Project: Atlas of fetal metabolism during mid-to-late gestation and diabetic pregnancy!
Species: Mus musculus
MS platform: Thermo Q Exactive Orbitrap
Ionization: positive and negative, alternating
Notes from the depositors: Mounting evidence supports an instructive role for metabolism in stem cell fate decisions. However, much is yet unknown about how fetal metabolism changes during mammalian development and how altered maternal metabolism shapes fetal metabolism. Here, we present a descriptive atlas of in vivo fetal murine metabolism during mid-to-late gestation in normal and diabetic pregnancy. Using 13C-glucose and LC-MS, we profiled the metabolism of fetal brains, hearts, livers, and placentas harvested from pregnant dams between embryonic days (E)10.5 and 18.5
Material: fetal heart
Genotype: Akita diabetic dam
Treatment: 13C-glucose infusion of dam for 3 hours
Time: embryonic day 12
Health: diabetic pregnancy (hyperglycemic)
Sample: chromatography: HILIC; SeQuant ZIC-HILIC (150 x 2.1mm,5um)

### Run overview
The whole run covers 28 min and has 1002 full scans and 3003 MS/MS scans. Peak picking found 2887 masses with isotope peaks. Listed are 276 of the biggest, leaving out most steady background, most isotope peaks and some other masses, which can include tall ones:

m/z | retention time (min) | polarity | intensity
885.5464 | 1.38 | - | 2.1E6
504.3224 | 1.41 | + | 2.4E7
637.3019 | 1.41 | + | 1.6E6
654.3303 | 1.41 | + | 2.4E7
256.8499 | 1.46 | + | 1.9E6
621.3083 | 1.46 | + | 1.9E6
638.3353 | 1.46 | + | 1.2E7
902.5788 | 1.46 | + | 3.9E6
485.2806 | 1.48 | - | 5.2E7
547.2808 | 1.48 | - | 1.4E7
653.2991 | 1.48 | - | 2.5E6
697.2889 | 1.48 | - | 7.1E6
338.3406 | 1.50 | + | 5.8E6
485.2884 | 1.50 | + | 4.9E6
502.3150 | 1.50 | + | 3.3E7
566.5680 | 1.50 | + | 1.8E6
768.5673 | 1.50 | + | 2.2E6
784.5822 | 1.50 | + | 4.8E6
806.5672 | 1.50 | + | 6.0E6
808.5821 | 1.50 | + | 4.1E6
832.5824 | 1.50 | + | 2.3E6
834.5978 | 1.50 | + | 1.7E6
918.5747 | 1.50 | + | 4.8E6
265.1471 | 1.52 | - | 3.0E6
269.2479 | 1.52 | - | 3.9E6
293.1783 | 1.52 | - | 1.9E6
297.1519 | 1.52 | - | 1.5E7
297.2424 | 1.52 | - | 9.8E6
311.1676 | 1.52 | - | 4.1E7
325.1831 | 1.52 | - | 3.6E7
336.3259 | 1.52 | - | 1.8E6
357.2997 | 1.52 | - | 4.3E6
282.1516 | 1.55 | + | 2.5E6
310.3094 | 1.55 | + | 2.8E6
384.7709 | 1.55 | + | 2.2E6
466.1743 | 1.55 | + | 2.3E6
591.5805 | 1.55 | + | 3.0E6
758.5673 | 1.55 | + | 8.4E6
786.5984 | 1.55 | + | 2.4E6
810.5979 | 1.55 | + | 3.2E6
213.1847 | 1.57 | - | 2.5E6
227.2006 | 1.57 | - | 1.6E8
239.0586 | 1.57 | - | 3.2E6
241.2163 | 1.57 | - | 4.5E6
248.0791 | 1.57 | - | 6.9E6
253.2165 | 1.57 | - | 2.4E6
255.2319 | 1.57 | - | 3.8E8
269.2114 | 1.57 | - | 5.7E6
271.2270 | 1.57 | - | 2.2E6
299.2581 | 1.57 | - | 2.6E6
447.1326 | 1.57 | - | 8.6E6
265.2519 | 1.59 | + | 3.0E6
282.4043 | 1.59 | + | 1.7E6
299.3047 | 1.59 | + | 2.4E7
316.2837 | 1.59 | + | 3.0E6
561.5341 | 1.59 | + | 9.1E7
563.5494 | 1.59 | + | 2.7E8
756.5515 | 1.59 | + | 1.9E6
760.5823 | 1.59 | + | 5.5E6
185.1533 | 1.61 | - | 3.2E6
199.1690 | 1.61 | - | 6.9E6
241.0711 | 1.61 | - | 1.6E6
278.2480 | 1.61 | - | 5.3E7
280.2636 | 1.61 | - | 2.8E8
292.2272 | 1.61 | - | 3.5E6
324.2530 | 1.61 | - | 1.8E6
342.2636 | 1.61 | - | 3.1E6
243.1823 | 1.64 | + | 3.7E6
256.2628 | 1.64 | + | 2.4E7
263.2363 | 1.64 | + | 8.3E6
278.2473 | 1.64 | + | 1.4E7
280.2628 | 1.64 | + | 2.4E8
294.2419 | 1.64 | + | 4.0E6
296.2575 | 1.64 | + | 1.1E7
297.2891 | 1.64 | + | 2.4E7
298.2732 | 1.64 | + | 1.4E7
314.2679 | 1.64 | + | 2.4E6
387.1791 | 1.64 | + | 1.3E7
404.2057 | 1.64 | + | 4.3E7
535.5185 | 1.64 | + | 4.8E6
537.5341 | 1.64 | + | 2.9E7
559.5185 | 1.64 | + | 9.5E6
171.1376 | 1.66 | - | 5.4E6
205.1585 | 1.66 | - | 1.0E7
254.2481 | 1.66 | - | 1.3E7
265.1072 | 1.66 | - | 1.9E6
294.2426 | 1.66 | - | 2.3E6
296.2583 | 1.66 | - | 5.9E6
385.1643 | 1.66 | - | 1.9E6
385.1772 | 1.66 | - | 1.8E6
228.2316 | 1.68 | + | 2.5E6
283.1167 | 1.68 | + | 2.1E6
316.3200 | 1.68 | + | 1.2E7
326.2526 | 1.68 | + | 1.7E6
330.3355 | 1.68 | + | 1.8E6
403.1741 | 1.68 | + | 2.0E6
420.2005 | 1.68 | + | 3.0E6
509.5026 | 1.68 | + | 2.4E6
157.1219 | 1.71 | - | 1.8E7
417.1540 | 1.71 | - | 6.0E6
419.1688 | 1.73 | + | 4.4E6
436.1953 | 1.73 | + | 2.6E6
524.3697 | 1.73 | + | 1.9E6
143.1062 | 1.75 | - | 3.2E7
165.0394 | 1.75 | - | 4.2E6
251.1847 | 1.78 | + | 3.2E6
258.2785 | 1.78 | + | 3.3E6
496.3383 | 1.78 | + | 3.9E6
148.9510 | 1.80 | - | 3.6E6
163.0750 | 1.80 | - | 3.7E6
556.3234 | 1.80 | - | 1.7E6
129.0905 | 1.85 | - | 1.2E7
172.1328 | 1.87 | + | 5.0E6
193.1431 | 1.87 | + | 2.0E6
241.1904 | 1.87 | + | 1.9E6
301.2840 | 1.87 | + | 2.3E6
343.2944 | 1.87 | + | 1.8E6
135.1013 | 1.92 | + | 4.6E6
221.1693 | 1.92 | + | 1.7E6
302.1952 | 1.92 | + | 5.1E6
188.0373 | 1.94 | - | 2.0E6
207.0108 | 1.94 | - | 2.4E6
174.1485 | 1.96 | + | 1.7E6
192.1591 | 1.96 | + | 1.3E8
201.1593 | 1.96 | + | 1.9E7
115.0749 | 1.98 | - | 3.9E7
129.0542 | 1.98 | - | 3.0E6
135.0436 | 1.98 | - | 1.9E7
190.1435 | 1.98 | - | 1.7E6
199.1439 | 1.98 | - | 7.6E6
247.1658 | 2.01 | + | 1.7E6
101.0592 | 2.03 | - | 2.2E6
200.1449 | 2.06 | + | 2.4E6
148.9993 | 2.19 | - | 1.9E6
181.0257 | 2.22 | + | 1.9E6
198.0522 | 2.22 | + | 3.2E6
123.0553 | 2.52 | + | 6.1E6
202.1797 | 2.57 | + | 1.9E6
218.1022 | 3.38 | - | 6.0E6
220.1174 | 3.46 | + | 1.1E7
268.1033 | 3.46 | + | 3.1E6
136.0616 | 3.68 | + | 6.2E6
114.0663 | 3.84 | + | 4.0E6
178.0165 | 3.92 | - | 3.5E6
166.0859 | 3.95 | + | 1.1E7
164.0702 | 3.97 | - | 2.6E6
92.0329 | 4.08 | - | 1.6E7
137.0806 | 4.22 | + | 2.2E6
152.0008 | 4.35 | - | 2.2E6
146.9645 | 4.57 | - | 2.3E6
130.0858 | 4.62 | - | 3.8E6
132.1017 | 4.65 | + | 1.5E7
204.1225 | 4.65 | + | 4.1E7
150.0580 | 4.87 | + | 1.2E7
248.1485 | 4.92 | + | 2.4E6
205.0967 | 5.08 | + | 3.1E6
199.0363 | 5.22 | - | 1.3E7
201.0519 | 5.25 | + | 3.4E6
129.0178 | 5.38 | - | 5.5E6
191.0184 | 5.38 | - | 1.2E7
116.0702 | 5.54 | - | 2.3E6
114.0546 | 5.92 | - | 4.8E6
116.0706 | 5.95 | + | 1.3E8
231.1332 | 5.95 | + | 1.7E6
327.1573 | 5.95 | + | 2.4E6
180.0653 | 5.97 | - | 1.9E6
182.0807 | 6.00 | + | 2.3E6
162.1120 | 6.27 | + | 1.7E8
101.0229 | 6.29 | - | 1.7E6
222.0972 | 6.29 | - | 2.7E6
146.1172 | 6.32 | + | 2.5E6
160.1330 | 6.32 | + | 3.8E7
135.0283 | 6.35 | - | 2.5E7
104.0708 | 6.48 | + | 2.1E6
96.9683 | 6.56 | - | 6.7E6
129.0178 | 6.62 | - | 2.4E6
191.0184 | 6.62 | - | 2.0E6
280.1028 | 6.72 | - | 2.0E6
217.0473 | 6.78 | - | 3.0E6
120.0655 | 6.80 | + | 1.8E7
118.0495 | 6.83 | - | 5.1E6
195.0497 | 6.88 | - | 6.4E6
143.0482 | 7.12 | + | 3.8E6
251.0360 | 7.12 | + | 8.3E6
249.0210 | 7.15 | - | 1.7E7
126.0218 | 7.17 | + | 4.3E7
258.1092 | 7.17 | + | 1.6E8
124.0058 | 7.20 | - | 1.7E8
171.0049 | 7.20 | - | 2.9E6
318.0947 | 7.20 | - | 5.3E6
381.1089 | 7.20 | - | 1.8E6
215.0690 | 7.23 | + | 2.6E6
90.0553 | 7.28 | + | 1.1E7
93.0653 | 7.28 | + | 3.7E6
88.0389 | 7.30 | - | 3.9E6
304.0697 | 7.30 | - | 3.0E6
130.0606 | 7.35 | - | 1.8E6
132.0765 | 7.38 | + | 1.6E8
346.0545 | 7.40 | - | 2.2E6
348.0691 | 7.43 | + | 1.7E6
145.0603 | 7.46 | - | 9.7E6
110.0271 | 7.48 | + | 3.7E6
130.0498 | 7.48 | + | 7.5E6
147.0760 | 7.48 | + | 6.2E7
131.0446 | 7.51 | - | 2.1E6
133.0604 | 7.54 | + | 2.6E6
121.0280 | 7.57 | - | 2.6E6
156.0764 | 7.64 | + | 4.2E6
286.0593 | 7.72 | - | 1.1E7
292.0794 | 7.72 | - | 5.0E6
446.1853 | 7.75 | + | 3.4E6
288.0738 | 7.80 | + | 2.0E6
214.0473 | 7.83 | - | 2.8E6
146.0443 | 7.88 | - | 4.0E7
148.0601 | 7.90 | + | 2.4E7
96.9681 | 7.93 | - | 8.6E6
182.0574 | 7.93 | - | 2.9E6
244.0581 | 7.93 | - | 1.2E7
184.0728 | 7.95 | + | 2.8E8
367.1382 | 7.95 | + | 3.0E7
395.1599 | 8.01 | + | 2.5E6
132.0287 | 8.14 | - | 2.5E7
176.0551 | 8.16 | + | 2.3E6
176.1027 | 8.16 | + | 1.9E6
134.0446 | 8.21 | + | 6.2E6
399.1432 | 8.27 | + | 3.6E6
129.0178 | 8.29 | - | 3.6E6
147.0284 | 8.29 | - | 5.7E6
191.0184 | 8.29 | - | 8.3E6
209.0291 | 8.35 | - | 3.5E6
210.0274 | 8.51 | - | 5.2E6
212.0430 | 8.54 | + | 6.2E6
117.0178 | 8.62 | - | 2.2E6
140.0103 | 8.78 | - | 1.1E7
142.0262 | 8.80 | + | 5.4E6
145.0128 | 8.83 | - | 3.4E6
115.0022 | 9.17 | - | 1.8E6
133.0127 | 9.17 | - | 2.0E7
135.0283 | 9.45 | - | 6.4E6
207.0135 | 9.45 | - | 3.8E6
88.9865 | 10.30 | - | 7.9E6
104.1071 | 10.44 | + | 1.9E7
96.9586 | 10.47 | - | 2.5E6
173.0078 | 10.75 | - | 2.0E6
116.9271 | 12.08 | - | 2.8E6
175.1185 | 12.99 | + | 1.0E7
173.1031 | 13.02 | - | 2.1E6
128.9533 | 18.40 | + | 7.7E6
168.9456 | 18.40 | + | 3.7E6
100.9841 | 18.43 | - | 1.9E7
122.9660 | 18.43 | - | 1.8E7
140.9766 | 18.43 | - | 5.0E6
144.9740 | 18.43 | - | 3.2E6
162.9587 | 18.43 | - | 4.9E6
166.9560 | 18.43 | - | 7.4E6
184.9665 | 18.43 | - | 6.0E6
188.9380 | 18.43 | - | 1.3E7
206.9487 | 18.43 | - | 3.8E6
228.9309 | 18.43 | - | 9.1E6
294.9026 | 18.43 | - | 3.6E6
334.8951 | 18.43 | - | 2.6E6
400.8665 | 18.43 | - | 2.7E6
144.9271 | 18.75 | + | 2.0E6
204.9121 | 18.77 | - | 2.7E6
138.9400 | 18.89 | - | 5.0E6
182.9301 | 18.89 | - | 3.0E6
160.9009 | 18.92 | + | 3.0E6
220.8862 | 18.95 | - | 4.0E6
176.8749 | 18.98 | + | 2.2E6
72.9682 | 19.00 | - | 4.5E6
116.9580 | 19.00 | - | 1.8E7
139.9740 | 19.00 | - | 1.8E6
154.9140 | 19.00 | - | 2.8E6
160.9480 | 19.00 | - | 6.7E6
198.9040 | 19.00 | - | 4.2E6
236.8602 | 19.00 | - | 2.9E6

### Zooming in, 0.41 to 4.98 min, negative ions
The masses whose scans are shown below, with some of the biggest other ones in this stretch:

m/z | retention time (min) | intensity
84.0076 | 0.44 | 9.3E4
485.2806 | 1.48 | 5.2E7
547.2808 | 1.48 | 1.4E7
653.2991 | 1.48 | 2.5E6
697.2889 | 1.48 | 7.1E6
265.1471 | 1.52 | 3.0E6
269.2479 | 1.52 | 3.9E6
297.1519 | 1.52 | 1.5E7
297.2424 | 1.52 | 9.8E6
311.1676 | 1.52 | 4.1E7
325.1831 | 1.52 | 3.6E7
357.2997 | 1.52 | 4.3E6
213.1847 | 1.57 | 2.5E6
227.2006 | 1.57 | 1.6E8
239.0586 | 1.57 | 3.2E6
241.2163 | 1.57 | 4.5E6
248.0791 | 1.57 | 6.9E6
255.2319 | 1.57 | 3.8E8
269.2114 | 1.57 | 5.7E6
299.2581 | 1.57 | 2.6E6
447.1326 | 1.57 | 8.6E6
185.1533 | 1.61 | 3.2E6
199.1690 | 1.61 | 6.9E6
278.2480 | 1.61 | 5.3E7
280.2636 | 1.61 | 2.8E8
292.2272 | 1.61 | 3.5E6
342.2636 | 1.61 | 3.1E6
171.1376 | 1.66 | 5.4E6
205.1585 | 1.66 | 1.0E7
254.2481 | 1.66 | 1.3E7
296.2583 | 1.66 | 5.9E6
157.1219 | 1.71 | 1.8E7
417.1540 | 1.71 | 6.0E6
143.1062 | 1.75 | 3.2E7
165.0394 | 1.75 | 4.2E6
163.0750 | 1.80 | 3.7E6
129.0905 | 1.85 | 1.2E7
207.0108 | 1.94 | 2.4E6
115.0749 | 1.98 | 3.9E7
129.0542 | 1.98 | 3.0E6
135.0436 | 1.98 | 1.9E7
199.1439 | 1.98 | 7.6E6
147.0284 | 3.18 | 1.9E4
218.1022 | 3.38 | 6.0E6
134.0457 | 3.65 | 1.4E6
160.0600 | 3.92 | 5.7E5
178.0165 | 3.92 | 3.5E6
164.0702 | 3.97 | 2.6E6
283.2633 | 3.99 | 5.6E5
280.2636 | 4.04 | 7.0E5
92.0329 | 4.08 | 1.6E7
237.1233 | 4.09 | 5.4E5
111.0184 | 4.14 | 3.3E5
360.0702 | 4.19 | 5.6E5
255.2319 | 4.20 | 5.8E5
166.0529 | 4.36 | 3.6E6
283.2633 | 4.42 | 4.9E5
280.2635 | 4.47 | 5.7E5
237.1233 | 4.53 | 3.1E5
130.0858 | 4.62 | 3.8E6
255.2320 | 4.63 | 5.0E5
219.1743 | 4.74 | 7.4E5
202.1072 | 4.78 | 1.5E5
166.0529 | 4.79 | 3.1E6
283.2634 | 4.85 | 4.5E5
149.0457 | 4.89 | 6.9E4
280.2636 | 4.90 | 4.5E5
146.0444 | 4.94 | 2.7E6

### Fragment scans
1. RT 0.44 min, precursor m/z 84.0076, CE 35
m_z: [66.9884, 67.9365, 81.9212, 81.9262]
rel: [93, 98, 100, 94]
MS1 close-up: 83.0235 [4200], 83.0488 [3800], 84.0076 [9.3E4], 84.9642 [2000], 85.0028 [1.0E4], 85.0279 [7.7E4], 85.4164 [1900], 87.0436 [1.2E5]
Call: Likely inorganic or metal-containing ion.

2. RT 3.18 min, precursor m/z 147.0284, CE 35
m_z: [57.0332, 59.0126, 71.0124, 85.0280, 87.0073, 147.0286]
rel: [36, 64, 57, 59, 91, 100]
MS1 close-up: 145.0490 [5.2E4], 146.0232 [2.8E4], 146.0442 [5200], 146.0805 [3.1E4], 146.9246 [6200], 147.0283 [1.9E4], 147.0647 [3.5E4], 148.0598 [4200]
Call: Ion formula C5H7O5-; adduct and structure open. The spectrum may be mixed.

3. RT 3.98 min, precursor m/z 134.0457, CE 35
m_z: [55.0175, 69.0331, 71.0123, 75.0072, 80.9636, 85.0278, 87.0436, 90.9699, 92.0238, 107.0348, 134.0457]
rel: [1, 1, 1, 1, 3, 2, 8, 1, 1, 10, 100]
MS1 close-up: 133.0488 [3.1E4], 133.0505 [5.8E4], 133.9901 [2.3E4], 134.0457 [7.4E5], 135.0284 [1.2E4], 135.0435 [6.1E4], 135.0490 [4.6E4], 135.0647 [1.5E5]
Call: Mass differences fit HCN to 107.0348. Small ions: 107.0348 C3H7O4-.

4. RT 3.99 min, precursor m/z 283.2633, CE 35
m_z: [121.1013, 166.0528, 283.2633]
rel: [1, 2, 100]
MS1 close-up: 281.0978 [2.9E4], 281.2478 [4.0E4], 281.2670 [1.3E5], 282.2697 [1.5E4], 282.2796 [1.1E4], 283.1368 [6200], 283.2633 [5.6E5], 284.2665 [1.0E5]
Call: Ion formula C18H35O2-; adduct and structure open. A better scan would help confirm this.

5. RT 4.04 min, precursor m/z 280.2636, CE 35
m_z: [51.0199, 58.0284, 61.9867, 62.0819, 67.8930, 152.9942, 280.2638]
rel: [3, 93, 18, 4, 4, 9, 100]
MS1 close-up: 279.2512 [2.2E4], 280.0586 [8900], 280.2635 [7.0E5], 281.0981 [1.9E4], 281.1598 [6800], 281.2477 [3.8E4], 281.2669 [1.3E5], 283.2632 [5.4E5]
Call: Tentative composition C18H34NO-.

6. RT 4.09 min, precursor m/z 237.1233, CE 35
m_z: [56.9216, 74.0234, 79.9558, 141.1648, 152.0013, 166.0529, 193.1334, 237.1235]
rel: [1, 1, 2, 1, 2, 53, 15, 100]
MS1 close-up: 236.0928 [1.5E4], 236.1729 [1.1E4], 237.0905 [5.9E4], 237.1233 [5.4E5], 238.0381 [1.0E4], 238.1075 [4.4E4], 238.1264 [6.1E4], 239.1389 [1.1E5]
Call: Tentative composition C12H17N2O3-. A better scan would help confirm this.

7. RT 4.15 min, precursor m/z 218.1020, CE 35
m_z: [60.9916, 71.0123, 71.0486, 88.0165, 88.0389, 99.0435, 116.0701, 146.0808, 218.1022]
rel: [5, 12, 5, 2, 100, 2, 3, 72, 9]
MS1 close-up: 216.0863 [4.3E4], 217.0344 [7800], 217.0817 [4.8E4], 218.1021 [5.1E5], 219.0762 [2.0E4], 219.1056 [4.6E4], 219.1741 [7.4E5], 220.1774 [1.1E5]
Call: [M-H]- of C9H17NO5: pantothenic acid, CC(C)(CO)C(O)C(=O)NCCC(=O)O.

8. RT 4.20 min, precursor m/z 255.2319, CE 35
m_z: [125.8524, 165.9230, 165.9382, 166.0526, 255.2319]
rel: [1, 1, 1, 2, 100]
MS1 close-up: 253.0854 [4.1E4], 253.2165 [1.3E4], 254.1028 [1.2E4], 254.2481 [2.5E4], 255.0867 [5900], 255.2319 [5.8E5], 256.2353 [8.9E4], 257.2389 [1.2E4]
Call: Tentative composition C16H31O2-.

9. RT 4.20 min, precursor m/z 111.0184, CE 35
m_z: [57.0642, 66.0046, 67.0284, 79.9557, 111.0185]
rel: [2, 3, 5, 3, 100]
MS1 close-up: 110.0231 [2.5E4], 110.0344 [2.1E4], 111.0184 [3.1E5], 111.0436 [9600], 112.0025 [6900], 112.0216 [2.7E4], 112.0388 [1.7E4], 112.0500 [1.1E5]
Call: Likely inorganic or metal-containing ion. A better scan would help confirm this.

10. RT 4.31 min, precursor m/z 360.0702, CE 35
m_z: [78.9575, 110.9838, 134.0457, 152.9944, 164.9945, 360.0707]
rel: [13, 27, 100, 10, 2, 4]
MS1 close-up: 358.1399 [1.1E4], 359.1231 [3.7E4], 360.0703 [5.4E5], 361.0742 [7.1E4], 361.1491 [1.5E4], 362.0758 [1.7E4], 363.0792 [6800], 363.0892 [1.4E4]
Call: Likely COP(=O)(O)OCC1OC(n2cnc3c(N)ncnc32)C(O)C1O (C11H16N5O7P, [M-H]-).
Structure candidates for C11H16N5O7P [M-H]-, most likely first: COP(=O)(O)OCC1OC(n2cnc3c(N)ncnc32)C(O)C1O 0.72; COP(=O)(O)OC1C(CO)OC(n2cnc3c(N)ncnc32)C1O 0.03; none of these 0.25
Fragment ions: 360.0707: C11H15N5O7P- precursor; 134.0457: C4H8NO4-

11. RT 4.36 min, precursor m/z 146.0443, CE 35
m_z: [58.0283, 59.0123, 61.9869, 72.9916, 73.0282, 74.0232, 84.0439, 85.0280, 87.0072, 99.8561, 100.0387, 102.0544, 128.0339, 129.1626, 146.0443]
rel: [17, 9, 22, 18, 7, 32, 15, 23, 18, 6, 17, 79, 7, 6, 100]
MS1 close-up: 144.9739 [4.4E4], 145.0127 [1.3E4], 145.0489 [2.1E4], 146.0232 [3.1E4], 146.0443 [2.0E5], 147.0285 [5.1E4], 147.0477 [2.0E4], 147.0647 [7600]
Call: Mass differences fit CO2 to 102.0544, CH2O2 to 100.0387.

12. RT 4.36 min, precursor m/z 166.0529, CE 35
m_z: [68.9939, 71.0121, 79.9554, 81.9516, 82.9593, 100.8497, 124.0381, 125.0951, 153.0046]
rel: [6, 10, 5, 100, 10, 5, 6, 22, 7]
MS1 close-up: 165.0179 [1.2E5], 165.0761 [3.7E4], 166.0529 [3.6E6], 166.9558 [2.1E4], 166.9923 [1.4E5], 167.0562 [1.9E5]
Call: Likely inorganic or metal-containing ion. A better scan would help confirm this.

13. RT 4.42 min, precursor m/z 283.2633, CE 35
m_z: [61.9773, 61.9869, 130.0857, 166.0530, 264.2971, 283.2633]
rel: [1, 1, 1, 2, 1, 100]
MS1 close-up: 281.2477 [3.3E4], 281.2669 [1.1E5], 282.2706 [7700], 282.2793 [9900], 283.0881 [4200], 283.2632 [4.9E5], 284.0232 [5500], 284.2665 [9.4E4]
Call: Ion formula C18H35O2-; adduct and structure open.

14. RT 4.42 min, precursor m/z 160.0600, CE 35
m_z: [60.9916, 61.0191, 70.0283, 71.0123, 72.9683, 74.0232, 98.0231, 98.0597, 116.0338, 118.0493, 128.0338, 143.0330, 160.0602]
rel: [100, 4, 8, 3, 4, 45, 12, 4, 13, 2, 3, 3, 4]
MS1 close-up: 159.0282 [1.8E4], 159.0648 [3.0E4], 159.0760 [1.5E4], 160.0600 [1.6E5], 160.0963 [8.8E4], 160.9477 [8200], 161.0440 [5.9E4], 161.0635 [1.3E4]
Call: Ion formula C6H10NO4-; adduct and structure open. Much of the strong signal is not assigned to this ion.

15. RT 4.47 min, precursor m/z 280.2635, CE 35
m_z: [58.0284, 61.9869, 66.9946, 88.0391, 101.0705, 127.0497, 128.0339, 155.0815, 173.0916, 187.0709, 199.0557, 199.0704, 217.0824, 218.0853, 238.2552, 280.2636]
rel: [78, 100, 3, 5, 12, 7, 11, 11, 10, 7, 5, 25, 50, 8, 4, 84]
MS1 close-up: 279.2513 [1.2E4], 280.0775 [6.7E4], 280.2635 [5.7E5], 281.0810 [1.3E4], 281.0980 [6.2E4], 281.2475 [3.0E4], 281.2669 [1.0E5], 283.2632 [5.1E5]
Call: Tentative composition C18H34NO-. A better scan would help confirm this. Much of the strong signal is not assigned to this ion.

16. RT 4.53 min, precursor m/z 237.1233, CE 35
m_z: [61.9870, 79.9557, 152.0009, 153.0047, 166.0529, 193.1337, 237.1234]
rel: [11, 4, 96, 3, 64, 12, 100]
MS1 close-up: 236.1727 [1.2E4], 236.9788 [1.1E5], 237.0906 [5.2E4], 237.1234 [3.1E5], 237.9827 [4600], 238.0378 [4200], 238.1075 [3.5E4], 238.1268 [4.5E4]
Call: Tentative composition C12H17N2O3-. A better scan would help confirm this.

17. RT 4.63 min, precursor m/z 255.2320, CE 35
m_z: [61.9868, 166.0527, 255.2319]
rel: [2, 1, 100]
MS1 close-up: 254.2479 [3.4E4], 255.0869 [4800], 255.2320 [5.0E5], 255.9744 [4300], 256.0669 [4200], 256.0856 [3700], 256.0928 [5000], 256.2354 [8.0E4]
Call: Tentative composition C16H31O2-. A better scan would help confirm this.

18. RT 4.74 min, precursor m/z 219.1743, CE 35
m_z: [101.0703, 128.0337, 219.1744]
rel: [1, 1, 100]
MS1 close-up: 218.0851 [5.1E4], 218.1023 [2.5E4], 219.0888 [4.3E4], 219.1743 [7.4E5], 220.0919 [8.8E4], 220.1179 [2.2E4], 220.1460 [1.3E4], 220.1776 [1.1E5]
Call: Tentative composition C15H23O-. A better scan would help confirm this.

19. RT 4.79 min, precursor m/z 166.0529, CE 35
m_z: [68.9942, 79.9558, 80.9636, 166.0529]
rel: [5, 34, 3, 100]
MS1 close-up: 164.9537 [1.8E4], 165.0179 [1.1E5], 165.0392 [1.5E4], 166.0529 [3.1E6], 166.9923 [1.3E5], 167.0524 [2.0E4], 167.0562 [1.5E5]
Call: Likely inorganic or metal-containing ion. A better scan would help confirm this.

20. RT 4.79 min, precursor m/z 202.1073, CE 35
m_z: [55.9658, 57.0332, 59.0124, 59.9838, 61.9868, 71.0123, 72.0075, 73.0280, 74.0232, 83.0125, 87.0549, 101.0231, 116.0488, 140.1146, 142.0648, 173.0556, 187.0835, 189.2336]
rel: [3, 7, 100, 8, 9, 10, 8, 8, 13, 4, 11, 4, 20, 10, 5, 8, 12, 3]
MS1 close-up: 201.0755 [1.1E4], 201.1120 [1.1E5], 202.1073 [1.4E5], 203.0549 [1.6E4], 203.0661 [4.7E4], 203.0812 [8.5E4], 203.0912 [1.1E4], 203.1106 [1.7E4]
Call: Tentative composition C9H16NO4-. A better scan would help confirm this.

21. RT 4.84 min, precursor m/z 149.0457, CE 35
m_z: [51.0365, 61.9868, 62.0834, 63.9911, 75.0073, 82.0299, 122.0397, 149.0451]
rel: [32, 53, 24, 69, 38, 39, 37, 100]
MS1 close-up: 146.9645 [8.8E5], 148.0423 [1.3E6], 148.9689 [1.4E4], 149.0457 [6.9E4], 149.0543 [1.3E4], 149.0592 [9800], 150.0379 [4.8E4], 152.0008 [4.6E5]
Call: Tentative composition C5H9O5-. A better scan would help confirm this. Much of the strong signal is not assigned to this ion.

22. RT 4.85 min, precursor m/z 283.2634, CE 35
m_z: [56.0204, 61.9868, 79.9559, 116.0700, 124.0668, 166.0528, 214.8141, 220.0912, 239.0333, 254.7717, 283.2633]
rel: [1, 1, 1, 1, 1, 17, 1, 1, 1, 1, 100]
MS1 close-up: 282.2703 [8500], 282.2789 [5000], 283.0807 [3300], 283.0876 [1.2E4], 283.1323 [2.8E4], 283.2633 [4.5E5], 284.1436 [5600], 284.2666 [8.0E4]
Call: Tentative composition C18H35O2-.

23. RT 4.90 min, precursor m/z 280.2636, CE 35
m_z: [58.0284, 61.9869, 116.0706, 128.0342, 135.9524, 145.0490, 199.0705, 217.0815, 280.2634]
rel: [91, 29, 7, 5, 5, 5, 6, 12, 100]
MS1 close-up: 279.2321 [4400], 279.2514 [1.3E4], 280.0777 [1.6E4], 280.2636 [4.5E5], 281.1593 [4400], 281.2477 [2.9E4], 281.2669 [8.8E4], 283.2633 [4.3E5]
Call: Tentative composition C18H34NO-.

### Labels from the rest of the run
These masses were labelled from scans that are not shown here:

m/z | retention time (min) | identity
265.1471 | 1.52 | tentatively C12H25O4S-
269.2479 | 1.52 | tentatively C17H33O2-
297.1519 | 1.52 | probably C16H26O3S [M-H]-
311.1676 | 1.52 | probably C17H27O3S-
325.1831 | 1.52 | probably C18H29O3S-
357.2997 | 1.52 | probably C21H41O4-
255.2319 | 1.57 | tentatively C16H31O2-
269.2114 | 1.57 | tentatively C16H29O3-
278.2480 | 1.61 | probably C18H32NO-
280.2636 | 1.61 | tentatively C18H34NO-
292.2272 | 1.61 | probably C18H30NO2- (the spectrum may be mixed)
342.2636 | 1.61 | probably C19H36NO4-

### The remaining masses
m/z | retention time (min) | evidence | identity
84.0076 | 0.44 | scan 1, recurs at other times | probably an inorganic or metal-containing ion (perhaps background, or a peak's tail)
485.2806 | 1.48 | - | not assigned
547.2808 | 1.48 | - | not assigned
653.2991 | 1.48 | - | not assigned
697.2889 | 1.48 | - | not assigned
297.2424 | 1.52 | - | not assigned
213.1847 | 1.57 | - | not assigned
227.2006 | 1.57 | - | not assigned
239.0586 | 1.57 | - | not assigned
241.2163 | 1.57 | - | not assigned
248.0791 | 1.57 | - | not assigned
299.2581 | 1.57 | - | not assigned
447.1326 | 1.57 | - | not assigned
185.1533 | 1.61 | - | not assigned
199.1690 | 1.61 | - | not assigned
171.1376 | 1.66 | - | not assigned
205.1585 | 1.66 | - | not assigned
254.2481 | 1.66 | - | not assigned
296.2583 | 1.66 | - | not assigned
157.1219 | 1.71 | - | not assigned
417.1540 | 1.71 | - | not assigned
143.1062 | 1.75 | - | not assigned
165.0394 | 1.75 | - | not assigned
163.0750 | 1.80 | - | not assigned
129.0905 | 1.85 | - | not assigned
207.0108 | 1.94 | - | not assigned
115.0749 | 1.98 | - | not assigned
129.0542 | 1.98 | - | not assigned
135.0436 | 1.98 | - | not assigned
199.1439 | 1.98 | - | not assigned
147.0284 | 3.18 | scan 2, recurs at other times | probably C5H7O5- (the spectrum may be mixed) (perhaps background, or a peak's tail)
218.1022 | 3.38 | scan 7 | likely pantothenic acid, C9H17NO5 [M-H]-
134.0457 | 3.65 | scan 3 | not assigned
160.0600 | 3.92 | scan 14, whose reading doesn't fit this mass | not assigned
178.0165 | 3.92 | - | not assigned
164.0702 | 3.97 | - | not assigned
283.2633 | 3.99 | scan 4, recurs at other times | probably C18H35O2- (perhaps background, or a peak's tail)
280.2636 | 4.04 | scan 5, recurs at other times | tentatively C18H34NO- (perhaps background, or a peak's tail)
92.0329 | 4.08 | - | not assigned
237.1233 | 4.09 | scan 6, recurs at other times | tentatively C12H17N2O3- (perhaps background, or a peak's tail)
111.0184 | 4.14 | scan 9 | probably an inorganic or metal-containing ion
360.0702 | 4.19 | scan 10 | likely COP(=O)(O)OCC1OC(n2cnc3c(N)ncnc32)C(O)C1O, C11H16N5O7P [M-H]-
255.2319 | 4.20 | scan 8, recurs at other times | tentatively C16H31O2- (perhaps background, or a peak's tail)
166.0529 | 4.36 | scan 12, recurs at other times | probably an inorganic or metal-containing ion (perhaps background, or a peak's tail)
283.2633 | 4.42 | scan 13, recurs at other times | probably C18H35O2- (perhaps background, or a peak's tail)
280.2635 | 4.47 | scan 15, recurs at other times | tentatively C18H34NO- (the spectrum may be mixed) (perhaps background, or a peak's tail)
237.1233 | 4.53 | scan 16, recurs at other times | tentatively C12H17N2O3- (perhaps background, or a peak's tail)
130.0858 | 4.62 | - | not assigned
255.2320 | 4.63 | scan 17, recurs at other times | tentatively C16H31O2- (perhaps background, or a peak's tail)
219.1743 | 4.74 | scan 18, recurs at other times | tentatively C15H23O- (perhaps background, or a peak's tail)
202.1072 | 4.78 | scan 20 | tentatively C9H16NO4-
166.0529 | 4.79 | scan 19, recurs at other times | probably an inorganic or metal-containing ion (perhaps background, or a peak's tail)
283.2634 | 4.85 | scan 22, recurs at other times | tentatively C18H35O2- (perhaps background, or a peak's tail)
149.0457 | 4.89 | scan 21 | tentatively C5H9O5- (the spectrum may be mixed)
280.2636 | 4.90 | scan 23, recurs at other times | tentatively C18H34NO- (perhaps background, or a peak's tail)
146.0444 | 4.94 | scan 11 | not assigned